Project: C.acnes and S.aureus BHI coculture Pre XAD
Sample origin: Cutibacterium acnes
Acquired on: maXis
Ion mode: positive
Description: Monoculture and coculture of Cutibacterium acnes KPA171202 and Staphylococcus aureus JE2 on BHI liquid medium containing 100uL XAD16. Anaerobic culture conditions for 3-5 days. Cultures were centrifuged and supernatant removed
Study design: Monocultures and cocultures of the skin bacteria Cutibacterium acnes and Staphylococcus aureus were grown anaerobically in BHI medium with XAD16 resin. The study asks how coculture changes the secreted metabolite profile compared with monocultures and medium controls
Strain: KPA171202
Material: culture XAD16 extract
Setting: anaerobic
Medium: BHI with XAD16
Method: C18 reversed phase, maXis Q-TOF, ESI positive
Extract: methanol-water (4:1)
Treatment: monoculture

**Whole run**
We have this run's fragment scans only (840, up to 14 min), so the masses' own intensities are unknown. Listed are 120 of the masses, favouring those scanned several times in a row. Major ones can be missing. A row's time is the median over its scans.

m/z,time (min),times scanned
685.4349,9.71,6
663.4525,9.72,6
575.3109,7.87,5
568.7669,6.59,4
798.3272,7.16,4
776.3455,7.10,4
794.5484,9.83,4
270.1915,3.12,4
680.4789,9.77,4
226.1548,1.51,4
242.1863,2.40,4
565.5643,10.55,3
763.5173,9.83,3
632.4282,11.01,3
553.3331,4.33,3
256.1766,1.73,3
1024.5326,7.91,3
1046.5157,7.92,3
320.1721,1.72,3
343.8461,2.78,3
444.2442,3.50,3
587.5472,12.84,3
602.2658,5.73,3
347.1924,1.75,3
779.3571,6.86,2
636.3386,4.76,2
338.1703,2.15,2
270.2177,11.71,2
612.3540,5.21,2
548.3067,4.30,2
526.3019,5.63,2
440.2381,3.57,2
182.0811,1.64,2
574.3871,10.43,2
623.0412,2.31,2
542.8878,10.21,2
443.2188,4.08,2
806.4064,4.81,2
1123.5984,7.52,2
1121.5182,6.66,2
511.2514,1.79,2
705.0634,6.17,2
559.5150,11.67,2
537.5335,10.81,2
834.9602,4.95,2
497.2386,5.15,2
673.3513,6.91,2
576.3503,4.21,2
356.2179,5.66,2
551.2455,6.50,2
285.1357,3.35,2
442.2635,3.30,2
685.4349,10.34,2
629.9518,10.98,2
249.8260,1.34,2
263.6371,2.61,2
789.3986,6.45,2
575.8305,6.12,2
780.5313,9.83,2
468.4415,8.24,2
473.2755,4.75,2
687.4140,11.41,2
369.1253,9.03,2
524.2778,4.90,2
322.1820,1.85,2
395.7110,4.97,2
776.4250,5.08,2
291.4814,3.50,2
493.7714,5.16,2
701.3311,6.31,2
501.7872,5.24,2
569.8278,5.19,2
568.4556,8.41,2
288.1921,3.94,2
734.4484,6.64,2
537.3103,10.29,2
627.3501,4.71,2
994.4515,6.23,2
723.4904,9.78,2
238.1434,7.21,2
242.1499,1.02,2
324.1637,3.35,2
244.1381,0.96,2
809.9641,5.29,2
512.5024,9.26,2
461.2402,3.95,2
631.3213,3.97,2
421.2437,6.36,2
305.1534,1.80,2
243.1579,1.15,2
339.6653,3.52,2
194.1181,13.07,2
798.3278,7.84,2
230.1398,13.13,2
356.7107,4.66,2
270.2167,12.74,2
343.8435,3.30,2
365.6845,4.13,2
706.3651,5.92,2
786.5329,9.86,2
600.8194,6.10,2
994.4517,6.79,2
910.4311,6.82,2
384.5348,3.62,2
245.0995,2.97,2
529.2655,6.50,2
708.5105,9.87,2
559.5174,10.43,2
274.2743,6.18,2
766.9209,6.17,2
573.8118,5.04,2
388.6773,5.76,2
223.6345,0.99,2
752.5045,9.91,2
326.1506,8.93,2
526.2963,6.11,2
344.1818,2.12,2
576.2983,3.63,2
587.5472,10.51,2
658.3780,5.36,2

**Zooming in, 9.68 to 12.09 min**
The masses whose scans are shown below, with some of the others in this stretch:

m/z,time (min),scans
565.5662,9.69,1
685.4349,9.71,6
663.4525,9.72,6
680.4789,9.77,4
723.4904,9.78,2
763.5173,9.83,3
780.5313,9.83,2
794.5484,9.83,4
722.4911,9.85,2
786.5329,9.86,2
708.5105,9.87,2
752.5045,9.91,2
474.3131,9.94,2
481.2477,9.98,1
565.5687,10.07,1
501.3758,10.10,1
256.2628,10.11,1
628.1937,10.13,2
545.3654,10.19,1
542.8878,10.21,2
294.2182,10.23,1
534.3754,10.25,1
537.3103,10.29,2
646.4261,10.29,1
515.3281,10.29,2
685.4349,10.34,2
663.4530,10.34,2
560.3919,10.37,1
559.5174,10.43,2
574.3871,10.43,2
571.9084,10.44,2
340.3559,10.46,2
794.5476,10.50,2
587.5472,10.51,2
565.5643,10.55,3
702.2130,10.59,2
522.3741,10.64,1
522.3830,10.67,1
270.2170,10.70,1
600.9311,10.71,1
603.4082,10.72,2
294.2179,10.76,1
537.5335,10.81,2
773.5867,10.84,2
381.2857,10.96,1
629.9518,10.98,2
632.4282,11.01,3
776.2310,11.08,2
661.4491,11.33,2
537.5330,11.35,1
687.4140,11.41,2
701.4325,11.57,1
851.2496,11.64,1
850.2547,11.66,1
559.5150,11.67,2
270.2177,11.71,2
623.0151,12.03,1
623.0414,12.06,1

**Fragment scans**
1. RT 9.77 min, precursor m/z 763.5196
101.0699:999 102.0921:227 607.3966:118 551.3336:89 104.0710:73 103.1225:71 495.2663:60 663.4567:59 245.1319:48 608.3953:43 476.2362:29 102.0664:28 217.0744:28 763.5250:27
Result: Small ions: 104.0710 C4H10NO2+, 103.1225 C5H15N2+, 102.0921 C5H12NO+.

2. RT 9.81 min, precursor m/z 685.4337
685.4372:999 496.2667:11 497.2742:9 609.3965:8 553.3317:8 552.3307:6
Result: Tentative composition C42H63NaO4P+. This ion alone may not settle the call.

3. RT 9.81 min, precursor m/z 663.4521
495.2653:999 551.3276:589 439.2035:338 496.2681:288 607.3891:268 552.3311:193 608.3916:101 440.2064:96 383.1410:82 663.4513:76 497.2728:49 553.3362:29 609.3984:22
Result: Level 2: Tris(2,4-di-tert-butylphenyl)phosphate | C42H63O4P | [M+H]+ | CC(C)(C)c1ccc(OP(=O)(Oc2ccc(C(C)(C)C)cc2C(C)(C)C)Oc2ccc(C(C)(C)C)cc2C(C)(C)C)c(C(C)(C)C)c1. Class: Organic acids and derivatives > Organic phosphoric acids and derivatives.
Peaks:
  663.4513 = C42H64O4P+ precursor
  607.3891 = C38H56O4P+ (loss of C4H8)
  551.3276 = C34H48O4P+ (loss of C8H16)
  495.2653 = C30H40O4P+ (loss of C12H24)
  439.2035 = C26H32O4P+
  383.1410 = C22H24O4P+

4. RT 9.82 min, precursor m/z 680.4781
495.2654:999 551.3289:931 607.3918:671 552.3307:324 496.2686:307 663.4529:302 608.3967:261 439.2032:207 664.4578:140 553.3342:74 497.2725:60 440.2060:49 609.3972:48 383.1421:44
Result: Elutes with scan 3, and together they fit one molecule, C42H63O4P, as [M+H]+ there and [M+NH4]+ here. Likely Tris(2,4-di-tert-butylphenyl)phosphate, CC(C)(C)c1ccc(OP(=O)(Oc2ccc(C(C)(C)C)cc2C(C)(C)C)Oc2ccc(C(C)(C)C)cc2C(C)(C)C)c(C(C)(C)C)c1 (C42H63O4P, [M+NH4]+).
Chance of each structure for C42H63O4P [M+NH4]+:
  Tris(2,4-di-tert-butylphenyl)phosphate, CC(C)(C)c1ccc(OP(=O)(Oc2ccc(C(C)(C)C)cc2C(C)(C)C)Oc2ccc(C(C)(C)C)cc2C(C)(C)C)c(C(C)(C)C)c1: 0.80
  other: 0.20
Peaks:
  663.4529 = C42H64O4P+ (loss of NH3)
  607.3918 = C38H56O4P+ (loss of C4H11N)
  551.3289 = C34H48O4P+ (loss of C8H19N)
  495.2654 = C30H40O4P+ (loss of C12H27N)
  439.2032 = C26H32O4P+
  383.1421 = C22H24O4P+

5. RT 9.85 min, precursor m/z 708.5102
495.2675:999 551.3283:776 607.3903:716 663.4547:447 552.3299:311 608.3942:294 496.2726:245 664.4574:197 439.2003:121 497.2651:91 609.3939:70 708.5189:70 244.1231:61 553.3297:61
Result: Precursor loses C2H7N to 663.4547. Ranked ion formulas (unconfirmed): C46H66N3O3+, score 0.09.

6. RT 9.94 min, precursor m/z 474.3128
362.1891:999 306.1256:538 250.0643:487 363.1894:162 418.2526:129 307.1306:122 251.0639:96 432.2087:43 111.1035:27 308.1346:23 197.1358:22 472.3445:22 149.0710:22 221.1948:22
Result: Tentative composition C28H45NO3P+. Likely class: Benzene and substituted derivatives.
Chance of each structure for C28H44NO3P [M+H]+:
  CC(C)(C)c1ccc(OP(N)(=O)Oc2ccc(C(C)(C)C)cc2C(C)(C)C)c(C(C)(C)C)c1 (in silico): 0.18
  other: 0.82
Peaks:
  418.2526 = C24H37NO3P+ (loss of C4H8)
  362.1891 = C20H29NO3P+ (loss of C8H16)
  306.1256 = C16H21NO3P+ (loss of C12H24)

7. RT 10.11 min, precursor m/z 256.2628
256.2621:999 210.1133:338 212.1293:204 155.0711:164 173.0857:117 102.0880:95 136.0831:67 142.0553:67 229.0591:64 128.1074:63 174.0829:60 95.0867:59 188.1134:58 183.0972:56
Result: Small ions: 128.1074 C7H14NO+.

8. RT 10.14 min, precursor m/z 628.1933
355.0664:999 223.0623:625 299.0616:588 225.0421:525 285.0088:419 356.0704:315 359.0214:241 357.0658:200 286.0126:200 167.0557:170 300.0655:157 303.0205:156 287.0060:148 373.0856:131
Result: Reads as siloxane background ion.

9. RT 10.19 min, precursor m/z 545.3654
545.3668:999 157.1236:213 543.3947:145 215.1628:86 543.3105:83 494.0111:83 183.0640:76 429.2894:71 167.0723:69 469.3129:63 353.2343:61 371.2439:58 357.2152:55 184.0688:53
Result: Tentative composition C27H54NaO9+. This ion alone may not settle the call.

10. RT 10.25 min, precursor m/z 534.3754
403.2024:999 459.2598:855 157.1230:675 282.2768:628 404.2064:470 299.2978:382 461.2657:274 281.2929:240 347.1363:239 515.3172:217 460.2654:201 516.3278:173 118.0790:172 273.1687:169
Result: Small ions: 157.1230 C9H17O2+.

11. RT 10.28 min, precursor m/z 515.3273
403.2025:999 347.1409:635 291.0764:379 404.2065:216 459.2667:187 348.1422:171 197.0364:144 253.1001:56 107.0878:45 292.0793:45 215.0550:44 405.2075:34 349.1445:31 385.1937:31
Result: Likely formula C31H47O4P ([M+H]+, ion C31H48O4P+).
Chance of each structure for C31H47O4P [M+H]+:
  CC(=O)CP(=O)(Oc1ccc(C(C)(C)C)cc1C(C)(C)C)Oc1ccc(C(C)(C)C)cc1C(C)(C)C (in silico): 0.06
  CC(C)(C)c1cc2c(c(C(C)(C)C)c1)OP(=O)(O)Oc1c(cc(C(C)(C)C)cc1C(C)(C)C)CCC2: 0.06
  other: 0.88
Peaks:
  459.2667 = C27H40O4P+ (loss of C4H8)
  403.2025 = C23H32O4P+ (loss of C8H16)
  347.1409 = C19H24O4P+ (loss of C12H24)
  253.1001 = C13H18O3P+
  197.0364 = C9H10O3P+

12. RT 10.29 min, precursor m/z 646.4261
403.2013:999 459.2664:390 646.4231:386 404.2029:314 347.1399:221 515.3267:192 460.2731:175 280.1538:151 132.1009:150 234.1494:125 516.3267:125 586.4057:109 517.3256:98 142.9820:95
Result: Tentative composition C35H61NNaO8+. This scan alone may not settle the call.

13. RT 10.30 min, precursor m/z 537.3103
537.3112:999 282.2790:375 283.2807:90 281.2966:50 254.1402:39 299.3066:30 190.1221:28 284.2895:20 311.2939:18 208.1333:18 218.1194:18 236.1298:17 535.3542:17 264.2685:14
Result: Elutes with scan 11, and the two masses fit one molecule, C31H47O4P, as [M+H]+ there and [M+Na]+ here. The ion is then C31H47NaO4P+.

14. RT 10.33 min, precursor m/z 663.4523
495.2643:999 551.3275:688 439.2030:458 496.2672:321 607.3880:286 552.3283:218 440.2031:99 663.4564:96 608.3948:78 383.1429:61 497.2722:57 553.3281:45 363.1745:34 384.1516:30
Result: Tris(2,4-di-tert-butylphenyl)phosphate, C42H63O4P, [M+H]+, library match (level 2). SMILES C(C)(C)(C)c1ccc(OP(=O)(Oc2ccc(C(C)(C)C)cc2C(C)(C)C)Oc2ccc(C(C)(C)C)cc2C(C)(C)C)c(C(C)(C)C)c1.
Peaks:
  663.4564 = C42H64O4P+ precursor
  551.3275 = C34H48O4P+ (loss of C8H16)
  495.2643 = C30H40O4P+ (loss of C12H24)
  439.2030 = C26H32O4P+
  383.1429 = C22H24O4P+

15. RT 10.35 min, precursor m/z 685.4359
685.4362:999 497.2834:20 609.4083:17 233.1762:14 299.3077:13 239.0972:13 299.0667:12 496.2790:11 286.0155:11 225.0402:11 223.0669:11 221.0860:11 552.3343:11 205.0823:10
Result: Comes out with scan 14, and together they fit one molecule, C42H63O4P, as [M+H]+ there and [M+Na]+ here. So this ion is probably C42H63NaO4P+.

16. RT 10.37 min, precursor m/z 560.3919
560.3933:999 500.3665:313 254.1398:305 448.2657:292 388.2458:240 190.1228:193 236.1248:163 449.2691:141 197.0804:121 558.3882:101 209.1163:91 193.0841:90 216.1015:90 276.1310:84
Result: The ion is C31H55NNaO6+.
Peaks:
  448.2657 = C23H39NNaO6+ (loss of C8H16)
  388.2458 = C21H35NNaO4+ (loss of C10H20O2)
  254.1398 = C13H20NO4+
  216.1015 = C13H14NO2+
  197.0804 = C10H13O4+
  193.0841 = C9H14NaO3+
  190.1228 = C12H16NO+

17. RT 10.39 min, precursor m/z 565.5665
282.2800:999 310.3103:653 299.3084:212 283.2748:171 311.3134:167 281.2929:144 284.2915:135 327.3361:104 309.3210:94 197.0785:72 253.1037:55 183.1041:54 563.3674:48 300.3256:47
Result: [M+H]+ of C36H72N2O2; a weak lead is N-[2-(hexadecanoylamino)ethyl]octadecanamide, CCCCCCCCCCCCCCCCCC(=O)NCCNC(=O)CCCCCCCCCCCCCCC or something close to it. This scan alone may not settle the call.
Peaks:
  327.3361 = C20H43N2O+
  310.3103 = C20H40NO+
  300.3256 = C19H42NO+
  283.2748 = C17H35N2O+
  282.2800 = C18H36NO+

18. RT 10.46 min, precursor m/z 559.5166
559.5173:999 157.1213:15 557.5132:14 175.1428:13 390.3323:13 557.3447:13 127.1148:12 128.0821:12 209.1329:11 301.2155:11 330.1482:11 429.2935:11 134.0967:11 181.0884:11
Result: The ion is C34H68N2NaO2+. This ion alone may not settle the call.

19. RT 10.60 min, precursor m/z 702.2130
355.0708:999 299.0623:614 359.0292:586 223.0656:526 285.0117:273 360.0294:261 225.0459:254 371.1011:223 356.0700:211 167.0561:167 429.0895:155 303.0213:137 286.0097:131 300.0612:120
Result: Reads as siloxane background ion.

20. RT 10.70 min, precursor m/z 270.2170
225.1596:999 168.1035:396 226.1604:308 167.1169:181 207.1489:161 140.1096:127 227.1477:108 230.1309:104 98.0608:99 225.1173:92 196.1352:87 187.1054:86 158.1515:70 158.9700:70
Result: Tentative composition C14H28N3O2+. This scan alone may not settle the call.

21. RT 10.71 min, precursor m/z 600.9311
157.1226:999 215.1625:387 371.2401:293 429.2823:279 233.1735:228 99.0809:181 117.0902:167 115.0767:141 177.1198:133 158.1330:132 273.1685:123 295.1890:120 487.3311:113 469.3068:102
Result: Small ions: 157.1226 C9H17O2+, 99.0809 C6H11O+.

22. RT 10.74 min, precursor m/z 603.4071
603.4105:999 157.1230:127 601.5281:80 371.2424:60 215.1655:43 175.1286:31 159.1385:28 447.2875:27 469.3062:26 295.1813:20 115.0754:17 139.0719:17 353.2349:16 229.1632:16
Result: Tentative composition C30H60NaO10+. This scan alone may not settle the call.

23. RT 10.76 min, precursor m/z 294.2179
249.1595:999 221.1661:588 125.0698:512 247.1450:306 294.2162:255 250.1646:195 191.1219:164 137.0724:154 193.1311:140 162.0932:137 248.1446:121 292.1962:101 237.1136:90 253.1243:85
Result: Tentative composition C16H28N3O2+. This scan alone may not settle the call.

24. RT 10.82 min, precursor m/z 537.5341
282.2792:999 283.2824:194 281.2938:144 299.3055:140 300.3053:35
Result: [M+H]+ of C34H68N2O2; a weak lead is N-[2-(hexadecanoylamino)ethyl]hexadecanamide, CCCCCCCCCCCCCCCC(=O)NCCNC(=O)CCCCCCCCCCCCCCC or something close to it.
Peaks:
  299.3055 = C18H39N2O+
  282.2792 = C18H36NO+

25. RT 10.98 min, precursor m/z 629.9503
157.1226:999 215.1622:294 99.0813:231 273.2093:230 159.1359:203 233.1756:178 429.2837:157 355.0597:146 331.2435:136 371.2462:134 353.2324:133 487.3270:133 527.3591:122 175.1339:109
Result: Small ions: 157.1226 C9H17O2+, 99.0813 C6H11O+.

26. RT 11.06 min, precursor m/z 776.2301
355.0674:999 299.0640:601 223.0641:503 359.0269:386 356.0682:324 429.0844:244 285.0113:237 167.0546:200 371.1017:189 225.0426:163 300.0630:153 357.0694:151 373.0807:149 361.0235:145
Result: Reads as siloxane background ion.

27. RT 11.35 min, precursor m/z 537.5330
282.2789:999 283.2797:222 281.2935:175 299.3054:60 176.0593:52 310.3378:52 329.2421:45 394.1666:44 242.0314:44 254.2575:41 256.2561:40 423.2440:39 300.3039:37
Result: [M+H]+ of C34H68N2O2; a weak lead is N-[2-(hexadecanoylamino)ethyl]hexadecanamide, CCCCCCCCCCCCCCCC(=O)NCCNC(=O)CCCCCCCCCCCCCCC or something close to it. This scan alone may not settle the call.
Peaks:
  299.3054 = C18H39N2O+
  282.2789 = C18H36NO+

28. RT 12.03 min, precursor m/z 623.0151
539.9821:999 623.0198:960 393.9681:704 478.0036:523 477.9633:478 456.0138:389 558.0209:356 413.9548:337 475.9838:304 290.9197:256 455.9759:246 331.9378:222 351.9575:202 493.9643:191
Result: Reads as inorganic or metal-containing ion.

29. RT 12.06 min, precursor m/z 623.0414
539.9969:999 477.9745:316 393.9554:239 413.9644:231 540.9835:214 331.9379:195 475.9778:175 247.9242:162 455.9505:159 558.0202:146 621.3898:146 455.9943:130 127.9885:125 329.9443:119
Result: Reads as inorganic or metal-containing ion.

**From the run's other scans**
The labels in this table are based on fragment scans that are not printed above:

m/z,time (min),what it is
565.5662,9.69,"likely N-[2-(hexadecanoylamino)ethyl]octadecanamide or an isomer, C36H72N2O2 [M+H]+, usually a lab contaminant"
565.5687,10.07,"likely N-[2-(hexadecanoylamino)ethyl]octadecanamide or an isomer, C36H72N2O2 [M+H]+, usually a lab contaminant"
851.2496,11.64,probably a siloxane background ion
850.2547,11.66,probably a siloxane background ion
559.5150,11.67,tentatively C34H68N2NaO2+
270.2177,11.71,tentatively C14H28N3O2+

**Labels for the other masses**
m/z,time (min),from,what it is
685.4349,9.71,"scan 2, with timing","probably [M+Na]+ of the molecule that gives 663.4525 (putatively Tris(2,4-di-tert-butylphenyl)phosphate), usually a lab contaminant"
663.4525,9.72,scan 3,"putatively Tris(2,4-di-tert-butylphenyl)phosphate, C42H63O4P [M+H]+, usually a lab contaminant"
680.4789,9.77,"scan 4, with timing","probably [M+NH4]+ of the molecule that gives 663.4525 (putatively Tris(2,4-di-tert-butylphenyl)phosphate), usually a lab contaminant"
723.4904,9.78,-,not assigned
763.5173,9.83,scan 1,not assigned
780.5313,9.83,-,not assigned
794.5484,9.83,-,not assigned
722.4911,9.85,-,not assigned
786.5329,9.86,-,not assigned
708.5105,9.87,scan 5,not assigned
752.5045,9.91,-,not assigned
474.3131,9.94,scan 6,tentatively C28H45NO3P+
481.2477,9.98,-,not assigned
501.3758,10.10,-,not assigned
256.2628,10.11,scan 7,not assigned
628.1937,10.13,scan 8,probably a siloxane background ion
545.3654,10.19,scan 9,tentatively C27H54NaO9+
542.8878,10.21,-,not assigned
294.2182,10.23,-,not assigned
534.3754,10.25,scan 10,not assigned
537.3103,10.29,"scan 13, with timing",probably [M+Na]+ of the molecule that gives 515.3281 (C31H47O4P)
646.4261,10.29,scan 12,tentatively C35H61NNaO8+
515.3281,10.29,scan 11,probably C31H47O4P [M+H]+
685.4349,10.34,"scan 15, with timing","probably [M+Na]+ of the molecule that gives 663.4530 (putatively Tris(2,4-di-tert-butylphenyl)phosphate), usually a lab contaminant"
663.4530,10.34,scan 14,"putatively Tris(2,4-di-tert-butylphenyl)phosphate, C42H63O4P [M+H]+, usually a lab contaminant"
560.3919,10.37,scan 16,C31H55NNaO6+
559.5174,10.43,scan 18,probably C34H68N2NaO2+
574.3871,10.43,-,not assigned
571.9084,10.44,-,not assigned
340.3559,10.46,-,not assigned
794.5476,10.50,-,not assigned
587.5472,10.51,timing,"probably [M+Na]+ of the molecule that gives 565.5643 (tentatively N-[2-(hexadecanoylamino)ethyl]octadecanamide or an isomer), usually a lab contaminant"
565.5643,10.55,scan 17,"tentatively N-[2-(hexadecanoylamino)ethyl]octadecanamide or an isomer, C36H72N2O2 [M+H]+, usually a lab contaminant"
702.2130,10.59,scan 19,probably a siloxane background ion
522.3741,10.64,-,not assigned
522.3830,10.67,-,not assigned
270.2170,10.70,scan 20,tentatively C14H28N3O2+
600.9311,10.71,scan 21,not assigned
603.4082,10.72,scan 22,tentatively C30H60NaO10+
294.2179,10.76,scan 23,tentatively C16H28N3O2+
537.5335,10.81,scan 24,"tentatively N-[2-(hexadecanoylamino)ethyl]hexadecanamide or an isomer, C34H68N2O2 [M+H]+, usually a lab contaminant"
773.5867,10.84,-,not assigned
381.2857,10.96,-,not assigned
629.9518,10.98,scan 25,not assigned
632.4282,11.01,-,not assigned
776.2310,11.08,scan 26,probably a siloxane background ion
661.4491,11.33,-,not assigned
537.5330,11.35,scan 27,"tentatively N-[2-(hexadecanoylamino)ethyl]hexadecanamide or an isomer, C34H68N2O2 [M+H]+, usually a lab contaminant"
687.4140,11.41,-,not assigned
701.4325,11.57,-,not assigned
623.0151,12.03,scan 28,probably an inorganic or metal-containing ion
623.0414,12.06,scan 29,probably an inorganic or metal-containing ion

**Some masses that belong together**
- At 9.72 min, 3 masses probably come from one molecule, putatively Tris(2,4-di-tert-butylphenyl)phosphate (C42H63O4P), usually a lab contaminant: 663.4525 [M+H]+, 685.4349 [M+Na]+ and 680.4789 [M+NH4]+.
- At 10.29 min, 2 masses probably come from one molecule, C31H47O4P: 515.3281 [M+H]+ and 537.3103 [M+Na]+.
- At 10.34 min, 2 masses probably come from one molecule, putatively Tris(2,4-di-tert-butylphenyl)phosphate (C42H63O4P), usually a lab contaminant: 663.4530 [M+H]+ and 685.4349 [M+Na]+.
- At 10.55 min, 2 masses probably come from one molecule, tentatively N-[2-(hexadecanoylamino)ethyl]octadecanamide or an isomer (C36H72N2O2), usually a lab contaminant: 565.5643 [M+H]+ and 587.5472 [M+Na]+.